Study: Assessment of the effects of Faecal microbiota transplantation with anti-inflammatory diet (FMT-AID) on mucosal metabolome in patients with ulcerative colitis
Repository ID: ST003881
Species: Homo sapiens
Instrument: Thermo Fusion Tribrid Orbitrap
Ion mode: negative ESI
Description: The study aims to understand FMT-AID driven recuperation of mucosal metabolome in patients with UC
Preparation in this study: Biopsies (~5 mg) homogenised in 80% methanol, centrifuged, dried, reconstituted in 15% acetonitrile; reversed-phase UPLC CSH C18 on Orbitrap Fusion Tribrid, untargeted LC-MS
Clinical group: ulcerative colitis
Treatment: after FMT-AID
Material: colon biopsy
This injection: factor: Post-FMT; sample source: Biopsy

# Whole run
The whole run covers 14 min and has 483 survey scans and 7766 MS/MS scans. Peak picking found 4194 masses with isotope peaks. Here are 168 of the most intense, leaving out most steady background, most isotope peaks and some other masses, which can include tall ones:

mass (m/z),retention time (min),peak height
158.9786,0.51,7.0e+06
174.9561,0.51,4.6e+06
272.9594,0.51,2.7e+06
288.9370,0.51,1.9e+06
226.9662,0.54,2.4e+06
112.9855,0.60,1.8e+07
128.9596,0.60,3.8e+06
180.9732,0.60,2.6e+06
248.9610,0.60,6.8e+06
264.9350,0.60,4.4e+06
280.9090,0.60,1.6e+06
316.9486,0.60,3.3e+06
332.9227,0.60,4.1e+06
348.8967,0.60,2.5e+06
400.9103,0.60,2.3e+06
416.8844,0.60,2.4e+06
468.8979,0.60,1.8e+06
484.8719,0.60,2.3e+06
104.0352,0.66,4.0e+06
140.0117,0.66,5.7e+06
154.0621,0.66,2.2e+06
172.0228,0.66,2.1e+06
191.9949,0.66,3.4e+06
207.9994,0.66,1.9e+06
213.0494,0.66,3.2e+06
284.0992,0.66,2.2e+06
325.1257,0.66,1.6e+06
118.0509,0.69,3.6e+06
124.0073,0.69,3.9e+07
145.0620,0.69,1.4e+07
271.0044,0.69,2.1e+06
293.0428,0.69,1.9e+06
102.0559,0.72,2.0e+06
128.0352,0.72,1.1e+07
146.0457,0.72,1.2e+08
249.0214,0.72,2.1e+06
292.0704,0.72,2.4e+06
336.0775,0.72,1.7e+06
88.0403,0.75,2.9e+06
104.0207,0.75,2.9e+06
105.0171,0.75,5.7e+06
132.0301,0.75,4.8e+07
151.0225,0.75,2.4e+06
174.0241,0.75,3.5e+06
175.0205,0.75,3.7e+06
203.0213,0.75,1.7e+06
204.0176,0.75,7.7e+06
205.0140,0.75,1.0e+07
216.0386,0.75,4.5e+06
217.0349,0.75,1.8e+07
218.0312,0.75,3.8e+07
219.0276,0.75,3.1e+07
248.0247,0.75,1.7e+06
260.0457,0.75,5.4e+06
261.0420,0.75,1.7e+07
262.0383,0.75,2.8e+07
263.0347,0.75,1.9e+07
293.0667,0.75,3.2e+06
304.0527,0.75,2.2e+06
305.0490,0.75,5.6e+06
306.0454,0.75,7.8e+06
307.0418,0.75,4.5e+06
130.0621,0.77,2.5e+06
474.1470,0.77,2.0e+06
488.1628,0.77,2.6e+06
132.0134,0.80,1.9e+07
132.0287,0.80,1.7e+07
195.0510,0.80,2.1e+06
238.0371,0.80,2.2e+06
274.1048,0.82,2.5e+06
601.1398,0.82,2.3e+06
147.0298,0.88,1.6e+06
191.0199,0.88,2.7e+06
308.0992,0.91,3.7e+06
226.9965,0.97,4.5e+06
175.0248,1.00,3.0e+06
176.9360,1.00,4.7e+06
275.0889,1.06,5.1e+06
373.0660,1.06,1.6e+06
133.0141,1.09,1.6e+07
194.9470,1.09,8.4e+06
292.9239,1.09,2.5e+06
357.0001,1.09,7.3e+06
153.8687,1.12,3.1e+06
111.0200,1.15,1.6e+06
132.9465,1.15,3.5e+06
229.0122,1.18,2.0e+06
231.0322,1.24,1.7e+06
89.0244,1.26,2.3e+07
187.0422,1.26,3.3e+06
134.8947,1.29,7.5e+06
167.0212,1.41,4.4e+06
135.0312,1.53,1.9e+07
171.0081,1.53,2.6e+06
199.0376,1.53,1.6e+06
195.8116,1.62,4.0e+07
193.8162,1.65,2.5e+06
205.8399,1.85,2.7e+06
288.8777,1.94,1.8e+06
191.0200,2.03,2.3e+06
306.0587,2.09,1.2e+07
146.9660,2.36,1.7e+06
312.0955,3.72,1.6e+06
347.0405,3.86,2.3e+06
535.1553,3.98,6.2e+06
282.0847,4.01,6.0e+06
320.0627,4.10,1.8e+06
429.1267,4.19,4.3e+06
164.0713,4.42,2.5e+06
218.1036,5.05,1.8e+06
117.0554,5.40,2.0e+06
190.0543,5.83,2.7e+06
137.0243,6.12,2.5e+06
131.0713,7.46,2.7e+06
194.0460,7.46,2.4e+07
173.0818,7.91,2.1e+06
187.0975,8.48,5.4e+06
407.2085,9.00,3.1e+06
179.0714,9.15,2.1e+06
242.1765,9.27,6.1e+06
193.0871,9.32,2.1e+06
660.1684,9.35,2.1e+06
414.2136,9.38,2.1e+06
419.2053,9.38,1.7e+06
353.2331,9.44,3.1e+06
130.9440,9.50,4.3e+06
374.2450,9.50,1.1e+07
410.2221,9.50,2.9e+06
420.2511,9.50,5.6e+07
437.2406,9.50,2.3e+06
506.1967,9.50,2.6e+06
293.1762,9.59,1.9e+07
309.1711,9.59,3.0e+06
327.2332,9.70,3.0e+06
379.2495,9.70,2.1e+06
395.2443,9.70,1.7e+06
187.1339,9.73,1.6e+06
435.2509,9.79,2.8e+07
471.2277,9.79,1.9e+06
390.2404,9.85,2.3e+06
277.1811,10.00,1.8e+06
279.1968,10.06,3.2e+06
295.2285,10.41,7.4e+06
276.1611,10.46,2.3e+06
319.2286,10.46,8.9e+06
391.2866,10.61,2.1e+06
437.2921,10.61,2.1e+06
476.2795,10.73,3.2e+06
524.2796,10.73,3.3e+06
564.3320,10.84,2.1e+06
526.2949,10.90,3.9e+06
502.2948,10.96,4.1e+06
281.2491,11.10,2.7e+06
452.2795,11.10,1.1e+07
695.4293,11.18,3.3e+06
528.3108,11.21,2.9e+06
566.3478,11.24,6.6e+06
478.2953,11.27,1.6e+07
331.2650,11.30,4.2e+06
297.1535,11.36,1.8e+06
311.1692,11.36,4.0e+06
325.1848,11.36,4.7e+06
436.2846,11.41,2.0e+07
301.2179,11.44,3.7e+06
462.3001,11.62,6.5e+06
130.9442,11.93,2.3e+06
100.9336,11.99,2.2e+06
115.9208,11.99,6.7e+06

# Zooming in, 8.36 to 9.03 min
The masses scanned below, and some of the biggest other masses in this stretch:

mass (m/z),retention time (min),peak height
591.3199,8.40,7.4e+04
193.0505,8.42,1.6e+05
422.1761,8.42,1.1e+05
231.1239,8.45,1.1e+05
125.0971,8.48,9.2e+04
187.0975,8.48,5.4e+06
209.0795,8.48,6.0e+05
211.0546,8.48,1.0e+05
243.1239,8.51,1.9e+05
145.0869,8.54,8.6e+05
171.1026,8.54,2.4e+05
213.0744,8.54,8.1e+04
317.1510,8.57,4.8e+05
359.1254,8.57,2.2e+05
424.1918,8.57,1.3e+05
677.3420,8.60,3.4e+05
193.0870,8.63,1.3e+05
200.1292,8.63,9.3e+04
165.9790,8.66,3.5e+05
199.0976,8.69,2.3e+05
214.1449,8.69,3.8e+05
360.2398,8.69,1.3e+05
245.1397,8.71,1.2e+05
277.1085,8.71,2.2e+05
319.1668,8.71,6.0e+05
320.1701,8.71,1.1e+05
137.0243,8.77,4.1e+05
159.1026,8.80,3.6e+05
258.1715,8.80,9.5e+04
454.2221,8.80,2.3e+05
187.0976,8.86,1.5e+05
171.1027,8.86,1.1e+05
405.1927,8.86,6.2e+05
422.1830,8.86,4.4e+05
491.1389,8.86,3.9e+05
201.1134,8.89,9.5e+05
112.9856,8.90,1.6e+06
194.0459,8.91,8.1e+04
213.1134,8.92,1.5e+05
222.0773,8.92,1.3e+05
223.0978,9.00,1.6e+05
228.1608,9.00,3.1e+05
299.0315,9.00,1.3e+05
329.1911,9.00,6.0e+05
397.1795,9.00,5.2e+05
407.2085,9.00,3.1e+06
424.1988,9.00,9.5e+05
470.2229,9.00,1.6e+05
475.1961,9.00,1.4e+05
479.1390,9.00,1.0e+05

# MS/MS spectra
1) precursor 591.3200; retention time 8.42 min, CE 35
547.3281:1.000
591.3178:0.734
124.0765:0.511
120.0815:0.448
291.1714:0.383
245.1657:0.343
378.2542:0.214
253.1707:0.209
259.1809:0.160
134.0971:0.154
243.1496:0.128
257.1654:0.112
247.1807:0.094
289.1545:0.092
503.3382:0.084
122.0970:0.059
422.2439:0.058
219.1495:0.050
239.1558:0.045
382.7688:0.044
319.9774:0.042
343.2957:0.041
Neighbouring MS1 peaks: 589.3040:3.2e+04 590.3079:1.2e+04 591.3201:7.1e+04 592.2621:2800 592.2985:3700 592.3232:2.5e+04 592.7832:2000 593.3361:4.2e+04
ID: C33H43N4O6-; most likely C33H44N4O6 as [M-H]-. No structure assigned. Confidence 0.98. Likely class: Tetrapyrroles and derivatives.
Fragment ions:
- m/z 120.0815 C8H10N-
- m/z 122.0970 C8H12N-
- m/z 124.0765 C7H10NO-
- m/z 134.0971 C9H12N-
- m/z 219.1495 C13H19N2O-
- m/z 243.1496 C15H19N2O-
- m/z 245.1657 C15H21N2O-
- m/z 247.1807 C15H23N2O-
- m/z 253.1707 C17H21N2-
- m/z 257.1654 C16H21N2O-
- m/z 259.1809 C16H23N2O-
- m/z 289.1545 C16H21N2O3-
- m/z 291.1714 C16H23N2O3-
- m/z 378.2542 C24H32N3O-
- m/z 422.2439 C25H32N3O3-
- m/z 503.3382 C31H43N4O2-
- m/z 547.3281 C32H43N4O4-
- m/z 591.3178 C33H43N4O6- (precursor)

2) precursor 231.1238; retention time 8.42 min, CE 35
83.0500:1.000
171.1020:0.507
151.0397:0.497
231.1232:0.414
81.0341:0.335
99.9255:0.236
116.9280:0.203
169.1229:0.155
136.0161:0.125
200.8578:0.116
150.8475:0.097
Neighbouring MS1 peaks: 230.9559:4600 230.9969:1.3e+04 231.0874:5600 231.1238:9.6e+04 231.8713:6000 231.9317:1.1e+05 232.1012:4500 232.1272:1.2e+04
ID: The ion is C11H19O5-. Confidence 0.93.
Fragment ions:
- m/z 81.0341 C5H5O-
- m/z 83.0500 C5H7O-
- m/z 151.0397 C8H7O3-
- m/z 169.1229 C10H17O2-
- m/z 171.1020 C9H15O3-
- m/z 231.1232 C11H19O5- (precursor)

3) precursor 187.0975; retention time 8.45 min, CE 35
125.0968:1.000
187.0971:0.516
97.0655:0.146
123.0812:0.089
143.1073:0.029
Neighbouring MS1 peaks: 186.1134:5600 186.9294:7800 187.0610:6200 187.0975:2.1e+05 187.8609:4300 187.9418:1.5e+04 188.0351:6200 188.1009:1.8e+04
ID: The ion is C9H15O4-. Confidence 1.00.
Fragment ions:
- m/z 97.0655 C6H9O-
- m/z 123.0812 C8H11O-
- m/z 125.0968 C8H13O-
- m/z 187.0971 C9H15O4- (precursor)

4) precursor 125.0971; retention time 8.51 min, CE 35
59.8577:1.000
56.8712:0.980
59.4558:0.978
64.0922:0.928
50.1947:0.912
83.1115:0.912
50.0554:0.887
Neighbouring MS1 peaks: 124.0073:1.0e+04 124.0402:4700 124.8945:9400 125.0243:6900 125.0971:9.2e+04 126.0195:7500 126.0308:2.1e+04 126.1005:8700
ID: Elutes with scan 3, whose fragments include this mass, so it may be a piece formed before the scan. From this scan alone: Ion formula probably C8H13O-. May be an in-source fragment. Some main peaks are unassigned, so the spectrum may be mixed.

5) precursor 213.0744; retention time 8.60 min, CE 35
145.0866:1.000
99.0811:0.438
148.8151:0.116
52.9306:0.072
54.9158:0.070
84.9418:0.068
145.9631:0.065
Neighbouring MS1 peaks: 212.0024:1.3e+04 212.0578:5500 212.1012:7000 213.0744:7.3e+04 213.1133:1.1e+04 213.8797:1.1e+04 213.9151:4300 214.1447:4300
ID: No formula scored well. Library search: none.

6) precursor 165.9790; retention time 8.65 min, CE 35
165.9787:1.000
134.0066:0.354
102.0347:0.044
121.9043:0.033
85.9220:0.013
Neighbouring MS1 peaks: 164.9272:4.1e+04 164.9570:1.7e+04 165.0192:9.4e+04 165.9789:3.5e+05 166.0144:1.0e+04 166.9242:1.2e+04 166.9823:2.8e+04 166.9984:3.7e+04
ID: Best structure, with high confidence: 2-Mercaptobenzothiazole, Sc1nc2ccccc2s1 (C7H5NS2, [M-H]-). Confidence 0.93.
Possible structures for C7H5NS2 [M-H]- (probability):
- 2-Mercaptobenzothiazole, Sc1nc2ccccc2s1, p=0.93
- something else, p=0.07
Fragment ions:
- m/z 102.0347 C7H4N-
- m/z 134.0066 C7H4NS-
- m/z 165.9787 C7H4NS2- (precursor)

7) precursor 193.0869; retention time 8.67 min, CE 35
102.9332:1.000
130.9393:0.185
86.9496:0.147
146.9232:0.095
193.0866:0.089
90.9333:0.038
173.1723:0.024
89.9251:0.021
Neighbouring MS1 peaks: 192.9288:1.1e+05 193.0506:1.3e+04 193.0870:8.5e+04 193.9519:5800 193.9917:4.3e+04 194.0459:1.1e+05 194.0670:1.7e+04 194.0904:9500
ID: Ion formula probably C11H13O3-. This ion alone may not settle the call. Some main peaks are unassigned, so the spectrum may be mixed. The spectrum may be mixed.

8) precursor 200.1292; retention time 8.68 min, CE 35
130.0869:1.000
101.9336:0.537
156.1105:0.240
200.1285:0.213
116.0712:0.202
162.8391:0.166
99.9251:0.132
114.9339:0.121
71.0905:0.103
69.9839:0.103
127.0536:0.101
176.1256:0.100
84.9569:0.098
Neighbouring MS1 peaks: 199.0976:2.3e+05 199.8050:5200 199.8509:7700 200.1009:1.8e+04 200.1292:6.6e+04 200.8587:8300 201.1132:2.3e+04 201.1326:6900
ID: Ion formula probably C10H18NO3-. Some main peaks are unassigned, so the spectrum may be mixed.

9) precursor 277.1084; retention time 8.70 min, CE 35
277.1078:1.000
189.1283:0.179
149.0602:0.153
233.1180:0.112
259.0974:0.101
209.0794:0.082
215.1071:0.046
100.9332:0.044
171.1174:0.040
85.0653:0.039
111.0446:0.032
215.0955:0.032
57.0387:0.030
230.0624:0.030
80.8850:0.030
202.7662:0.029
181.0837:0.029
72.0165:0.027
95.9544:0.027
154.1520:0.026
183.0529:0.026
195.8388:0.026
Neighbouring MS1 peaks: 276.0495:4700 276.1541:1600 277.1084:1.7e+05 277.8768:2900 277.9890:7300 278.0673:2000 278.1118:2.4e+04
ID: The ion is C15H17O5-. Confidence 0.98.
Fragment ions:
- m/z 85.0653 C5H9O-
- m/z 111.0446 C6H7O2-
- m/z 149.0602 C9H9O2-
- m/z 171.1174 C13H15-
- m/z 189.1283 C13H17O-
- m/z 215.1071 C14H15O2-
- m/z 233.1180 C14H17O3-
- m/z 259.0974 C15H15O4-
- m/z 277.1078 C15H17O5- (precursor)

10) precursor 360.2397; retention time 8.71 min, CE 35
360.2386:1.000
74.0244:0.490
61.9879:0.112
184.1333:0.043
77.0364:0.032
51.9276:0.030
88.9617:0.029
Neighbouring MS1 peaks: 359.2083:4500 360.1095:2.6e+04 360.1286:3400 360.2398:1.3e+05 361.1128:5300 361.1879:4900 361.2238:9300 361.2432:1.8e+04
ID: The ion is C18H34NO6-. Confidence 0.98.
Fragment ions:
- m/z 74.0244 C2H4NO2-
- m/z 184.1333 C10H18NO2-
- m/z 360.2386 C18H34NO6- (precursor)

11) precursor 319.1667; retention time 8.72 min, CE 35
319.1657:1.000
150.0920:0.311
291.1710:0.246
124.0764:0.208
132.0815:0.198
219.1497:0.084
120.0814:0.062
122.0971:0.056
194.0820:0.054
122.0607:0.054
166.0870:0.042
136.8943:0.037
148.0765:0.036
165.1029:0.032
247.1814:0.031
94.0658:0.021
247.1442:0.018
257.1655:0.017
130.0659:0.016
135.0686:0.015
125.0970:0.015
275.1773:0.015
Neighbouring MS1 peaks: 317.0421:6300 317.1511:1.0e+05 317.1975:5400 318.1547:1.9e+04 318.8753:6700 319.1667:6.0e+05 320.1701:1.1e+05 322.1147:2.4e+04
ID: C17H23N2O4-; most likely C17H24N2O4 as [M-H]-. No structure assigned. Confidence 0.97.
Possible structures for C17H24N2O4 [M-H]- (probability):
- N,1-dicyclohexyl-2,4,5-trioxopyrrolidine-3-carboxamide, O=C(NC1CCCCC1)C1C(=O)C(=O)N(C2CCCCC2)C1=O, p=0.18
- something else, p=0.82
Fragment ions:
- m/z 94.0658 C6H8N-
- m/z 120.0814 C8H10N-
- m/z 122.0607 C7H8NO-
- m/z 122.0971 C8H12N-
- m/z 124.0764 C7H10NO-
- m/z 125.0970 C8H13O-
- m/z 130.0659 C9H8N-
- m/z 132.0815 C9H10N-
- m/z 148.0765 C9H10NO-
- m/z 150.0920 C9H12NO-
- m/z 165.1029 C9H13N2O-
- m/z 166.0870 C9H12NO2-
- m/z 194.0820 C10H12NO3-
- m/z 219.1497 C13H19N2O-
- m/z 247.1442 C14H19N2O2-
- m/z 247.1814 C15H23N2O-
- m/z 257.1655 C16H21N2O-
- m/z 291.1710 C16H23N2O3-
- m/z 319.1657 C17H23N2O4- (precursor)

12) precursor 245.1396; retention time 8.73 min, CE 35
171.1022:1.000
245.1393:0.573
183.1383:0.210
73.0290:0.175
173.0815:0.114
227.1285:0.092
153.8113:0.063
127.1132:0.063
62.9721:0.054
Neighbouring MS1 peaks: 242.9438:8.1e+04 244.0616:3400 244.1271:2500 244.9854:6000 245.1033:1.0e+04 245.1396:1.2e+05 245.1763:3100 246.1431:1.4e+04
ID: The ion is C12H21O5-. Confidence 1.00.
Fragment ions:
- m/z 73.0290 C3H5O2-
- m/z 127.1132 C8H15O-
- m/z 171.1022 C9H15O3-
- m/z 173.0815 C8H13O4-
- m/z 183.1383 C11H19O2-
- m/z 227.1285 C12H19O4-
- m/z 245.1393 C12H21O5- (precursor)

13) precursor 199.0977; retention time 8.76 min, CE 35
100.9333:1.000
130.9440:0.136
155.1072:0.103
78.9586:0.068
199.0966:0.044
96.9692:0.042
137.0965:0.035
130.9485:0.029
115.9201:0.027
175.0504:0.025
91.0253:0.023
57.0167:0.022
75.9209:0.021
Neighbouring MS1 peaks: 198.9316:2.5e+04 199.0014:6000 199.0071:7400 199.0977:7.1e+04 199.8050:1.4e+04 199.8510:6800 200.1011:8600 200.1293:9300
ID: Ion formula probably C10H15O4-. Some main peaks are unassigned, so the spectrum may be mixed.

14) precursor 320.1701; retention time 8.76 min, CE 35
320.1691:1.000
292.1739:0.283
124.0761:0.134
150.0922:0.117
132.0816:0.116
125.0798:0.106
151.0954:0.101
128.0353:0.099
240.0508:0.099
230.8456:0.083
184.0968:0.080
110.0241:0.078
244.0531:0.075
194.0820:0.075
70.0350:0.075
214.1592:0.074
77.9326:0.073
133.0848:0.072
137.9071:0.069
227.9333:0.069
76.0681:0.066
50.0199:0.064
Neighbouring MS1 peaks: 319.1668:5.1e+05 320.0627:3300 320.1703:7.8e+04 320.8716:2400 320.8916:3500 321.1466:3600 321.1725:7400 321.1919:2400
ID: The ion is C17H23N2O4-. What was isolated is the M+1 isotope of that ion.

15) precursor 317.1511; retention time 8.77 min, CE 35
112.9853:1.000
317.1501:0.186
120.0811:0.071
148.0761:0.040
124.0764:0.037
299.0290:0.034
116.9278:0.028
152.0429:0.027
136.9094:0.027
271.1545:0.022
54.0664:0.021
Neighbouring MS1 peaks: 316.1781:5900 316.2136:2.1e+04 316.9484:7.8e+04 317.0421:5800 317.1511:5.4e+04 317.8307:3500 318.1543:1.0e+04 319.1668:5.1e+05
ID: Ion formula probably C17H21N2O4-. A better scan would help confirm this. Some main peaks are unassigned, so the spectrum may be mixed. The spectrum may be mixed.

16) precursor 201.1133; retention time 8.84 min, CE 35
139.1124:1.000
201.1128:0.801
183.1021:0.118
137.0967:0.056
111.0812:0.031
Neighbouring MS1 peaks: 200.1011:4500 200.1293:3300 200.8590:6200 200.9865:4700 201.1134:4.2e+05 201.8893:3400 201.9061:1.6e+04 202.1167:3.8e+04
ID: C10H17O4-; most likely C10H18O4 as [M-H]-. No structure assigned. Confidence 1.00.
Fragment ions:
- m/z 137.0967 C9H13O-
- m/z 139.1124 C9H15O-
- m/z 183.1021 C10H15O3-
- m/z 201.1128 C10H17O4- (precursor)

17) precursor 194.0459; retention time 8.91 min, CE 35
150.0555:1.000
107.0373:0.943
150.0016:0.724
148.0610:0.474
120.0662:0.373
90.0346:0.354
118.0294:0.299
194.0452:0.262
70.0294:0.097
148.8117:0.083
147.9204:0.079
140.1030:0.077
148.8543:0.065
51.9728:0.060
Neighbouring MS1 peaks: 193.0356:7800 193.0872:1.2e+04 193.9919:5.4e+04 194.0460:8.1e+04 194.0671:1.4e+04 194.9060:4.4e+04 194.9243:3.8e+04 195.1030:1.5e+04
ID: Mass differences fit CO2 to 150.0555. No formula scored well. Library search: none.

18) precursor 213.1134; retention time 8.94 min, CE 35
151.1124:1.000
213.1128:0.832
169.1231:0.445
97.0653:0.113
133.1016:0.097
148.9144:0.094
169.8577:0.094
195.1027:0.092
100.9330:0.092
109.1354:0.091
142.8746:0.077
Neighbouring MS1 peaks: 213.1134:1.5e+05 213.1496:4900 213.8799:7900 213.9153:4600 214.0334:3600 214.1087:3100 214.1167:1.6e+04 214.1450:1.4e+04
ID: C11H17O4-; most likely C11H18O4 as [M-H]-. No structure assigned. Confidence 0.96.
Fragment ions:
- m/z 97.0653 C6H9O-
- m/z 133.1016 C10H13-
- m/z 151.1124 C10H15O-
- m/z 169.1231 C10H17O2-
- m/z 195.1027 C11H15O3-
- m/z 213.1128 C11H17O4- (precursor)

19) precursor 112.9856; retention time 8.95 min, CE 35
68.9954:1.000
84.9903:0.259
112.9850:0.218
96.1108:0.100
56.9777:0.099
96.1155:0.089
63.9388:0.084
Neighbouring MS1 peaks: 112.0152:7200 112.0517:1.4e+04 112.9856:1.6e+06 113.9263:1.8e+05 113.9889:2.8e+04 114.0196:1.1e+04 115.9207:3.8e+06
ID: C2F3O2-; most likely C2HF3O2 as [M-H]-. No structure assigned. Confidence 0.99.
Possible structures for C2HF3O2 [M-H]- (probability):
- Trifluoroacetic acid, O=C(O)C(F)(F)F, p=0.46
- 2,2-difluoro-2-hydroxyacetyl fluoride, O=C(F)C(O)(F)F, p=0.29
- difluoromethyl carbonofluoridate, O=C(F)OC(F)F, p=0.03
- something else, p=0.22
Fragment ions:
- m/z 68.9954 CF3-
- m/z 84.9903 CF3O-
- m/z 112.9850 C2F3O2- (precursor)

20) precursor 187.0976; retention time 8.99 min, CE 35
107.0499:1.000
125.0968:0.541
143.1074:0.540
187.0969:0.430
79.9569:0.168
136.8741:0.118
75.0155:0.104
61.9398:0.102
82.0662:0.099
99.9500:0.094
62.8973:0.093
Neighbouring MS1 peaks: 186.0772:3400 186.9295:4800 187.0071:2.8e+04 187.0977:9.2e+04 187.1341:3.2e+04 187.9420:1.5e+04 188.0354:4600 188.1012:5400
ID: C9H15O4-; most likely C9H16O4 as [M-H]-. No structure assigned. Confidence 0.91.
Possible structures for C9H16O4 [M-H]- (probability):
- 3,4-dimethylheptanedioic acid, CC(CCC(=O)O)C(C)CC(=O)O, p=0.09
- Azelaic acid, O=C(O)CCCCCCCC(=O)O, p=0.05
- something else, p=0.86
Fragment ions:
- m/z 107.0499 C7H7O-
- m/z 125.0968 C8H13O-
- m/z 143.1074 C8H15O2-
- m/z 187.0969 C9H15O4- (precursor)

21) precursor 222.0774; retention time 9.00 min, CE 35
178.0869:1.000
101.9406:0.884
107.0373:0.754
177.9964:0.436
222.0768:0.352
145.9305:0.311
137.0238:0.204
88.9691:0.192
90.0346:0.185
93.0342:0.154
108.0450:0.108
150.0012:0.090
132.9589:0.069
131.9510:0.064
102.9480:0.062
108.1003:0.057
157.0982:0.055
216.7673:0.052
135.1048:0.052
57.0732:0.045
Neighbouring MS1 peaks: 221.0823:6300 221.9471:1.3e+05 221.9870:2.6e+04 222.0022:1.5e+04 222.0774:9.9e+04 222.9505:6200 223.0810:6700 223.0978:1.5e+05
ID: C11H12NO4-; most likely C11H13NO4 as [M-H]-. No structure assigned. Confidence 0.99.
Fragment ions:
- m/z 90.0346 C6H4N-
- m/z 93.0342 C6H5O-
- m/z 107.0373 C6H5NO-•
- m/z 108.0450 C6H6NO-
- m/z 137.0238 C7H5O3-
- m/z 178.0869 C10H12NO2-
- m/z 222.0768 C11H12NO4- (precursor)

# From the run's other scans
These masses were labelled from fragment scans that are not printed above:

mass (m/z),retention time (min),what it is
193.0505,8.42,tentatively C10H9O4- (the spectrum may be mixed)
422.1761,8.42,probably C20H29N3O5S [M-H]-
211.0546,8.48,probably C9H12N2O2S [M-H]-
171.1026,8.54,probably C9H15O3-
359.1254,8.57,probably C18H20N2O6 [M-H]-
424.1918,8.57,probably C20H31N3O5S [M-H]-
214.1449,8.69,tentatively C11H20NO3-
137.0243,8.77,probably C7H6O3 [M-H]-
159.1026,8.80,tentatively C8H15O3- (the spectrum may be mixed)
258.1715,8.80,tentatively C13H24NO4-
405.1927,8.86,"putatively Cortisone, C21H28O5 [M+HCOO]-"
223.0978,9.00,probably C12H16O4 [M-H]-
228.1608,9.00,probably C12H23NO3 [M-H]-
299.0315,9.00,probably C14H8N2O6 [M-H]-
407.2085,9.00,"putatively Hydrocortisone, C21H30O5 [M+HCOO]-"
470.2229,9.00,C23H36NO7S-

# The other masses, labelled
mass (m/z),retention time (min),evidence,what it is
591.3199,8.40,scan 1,probably C33H44N4O6 [M-H]-
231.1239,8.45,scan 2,C11H19O5-
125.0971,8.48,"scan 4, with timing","C8H13O-, probably an in-source fragment of the molecule that gives 187.0975 (C9H15O4-)"
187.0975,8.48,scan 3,C9H15O4-
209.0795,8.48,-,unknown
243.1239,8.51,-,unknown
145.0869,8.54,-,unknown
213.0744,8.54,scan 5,unknown
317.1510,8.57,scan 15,tentatively C17H21N2O4- (the spectrum may be mixed)
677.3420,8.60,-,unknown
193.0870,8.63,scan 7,tentatively C11H13O3- (the spectrum may be mixed)
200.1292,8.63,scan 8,tentatively C10H18NO3- (the spectrum may be mixed)
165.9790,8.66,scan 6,"2-Mercaptobenzothiazole, C7H5NS2 [M-H]-, usually a lab contaminant"
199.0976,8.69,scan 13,tentatively C10H15O4- (the spectrum may be mixed)
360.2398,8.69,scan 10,C18H34NO6-
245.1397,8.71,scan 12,C12H21O5-
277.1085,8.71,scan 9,C15H17O5-
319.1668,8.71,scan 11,probably C17H24N2O4 [M-H]-
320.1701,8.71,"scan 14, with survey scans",probably an isotope peak of 319.1668
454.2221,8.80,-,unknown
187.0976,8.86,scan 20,probably C9H16O4 [M-H]-
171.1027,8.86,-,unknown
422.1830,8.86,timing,probably [M+NO3]- of the molecule that gives 405.1927 (putatively Cortisone)
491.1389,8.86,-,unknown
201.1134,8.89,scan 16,probably C10H18O4 [M-H]-
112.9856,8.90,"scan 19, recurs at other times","probably C2HF3O2 [M-H]- (perhaps background, or a peak's tail)"
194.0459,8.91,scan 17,unknown
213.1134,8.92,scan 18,probably C11H18O4 [M-H]-
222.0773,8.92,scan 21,probably C11H13NO4 [M-H]-
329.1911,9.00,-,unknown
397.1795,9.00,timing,probably [M+Cl]- of the molecule that gives 407.2085 (putatively Hydrocortisone)
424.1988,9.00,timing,probably [M+NO3]- of the molecule that gives 407.2085 (putatively Hydrocortisone)
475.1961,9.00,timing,probably [M+HCOO+HCOONa]- of the molecule that gives 407.2085 (putatively Hydrocortisone)
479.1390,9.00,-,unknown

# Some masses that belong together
- At 8.86 min, 2 masses probably come from one molecule, putatively Cortisone (C21H28O5): 405.1927 [M+HCOO]- and 422.1830 [M+NO3]-.
- At 9.00 min, 4 masses probably come from one molecule, putatively Hydrocortisone (C21H30O5): 407.2085 [M+HCOO]-, 397.1795 [M+Cl]-, 424.1988 [M+NO3]- and 475.1961 [M+HCOO+HCOONa]-.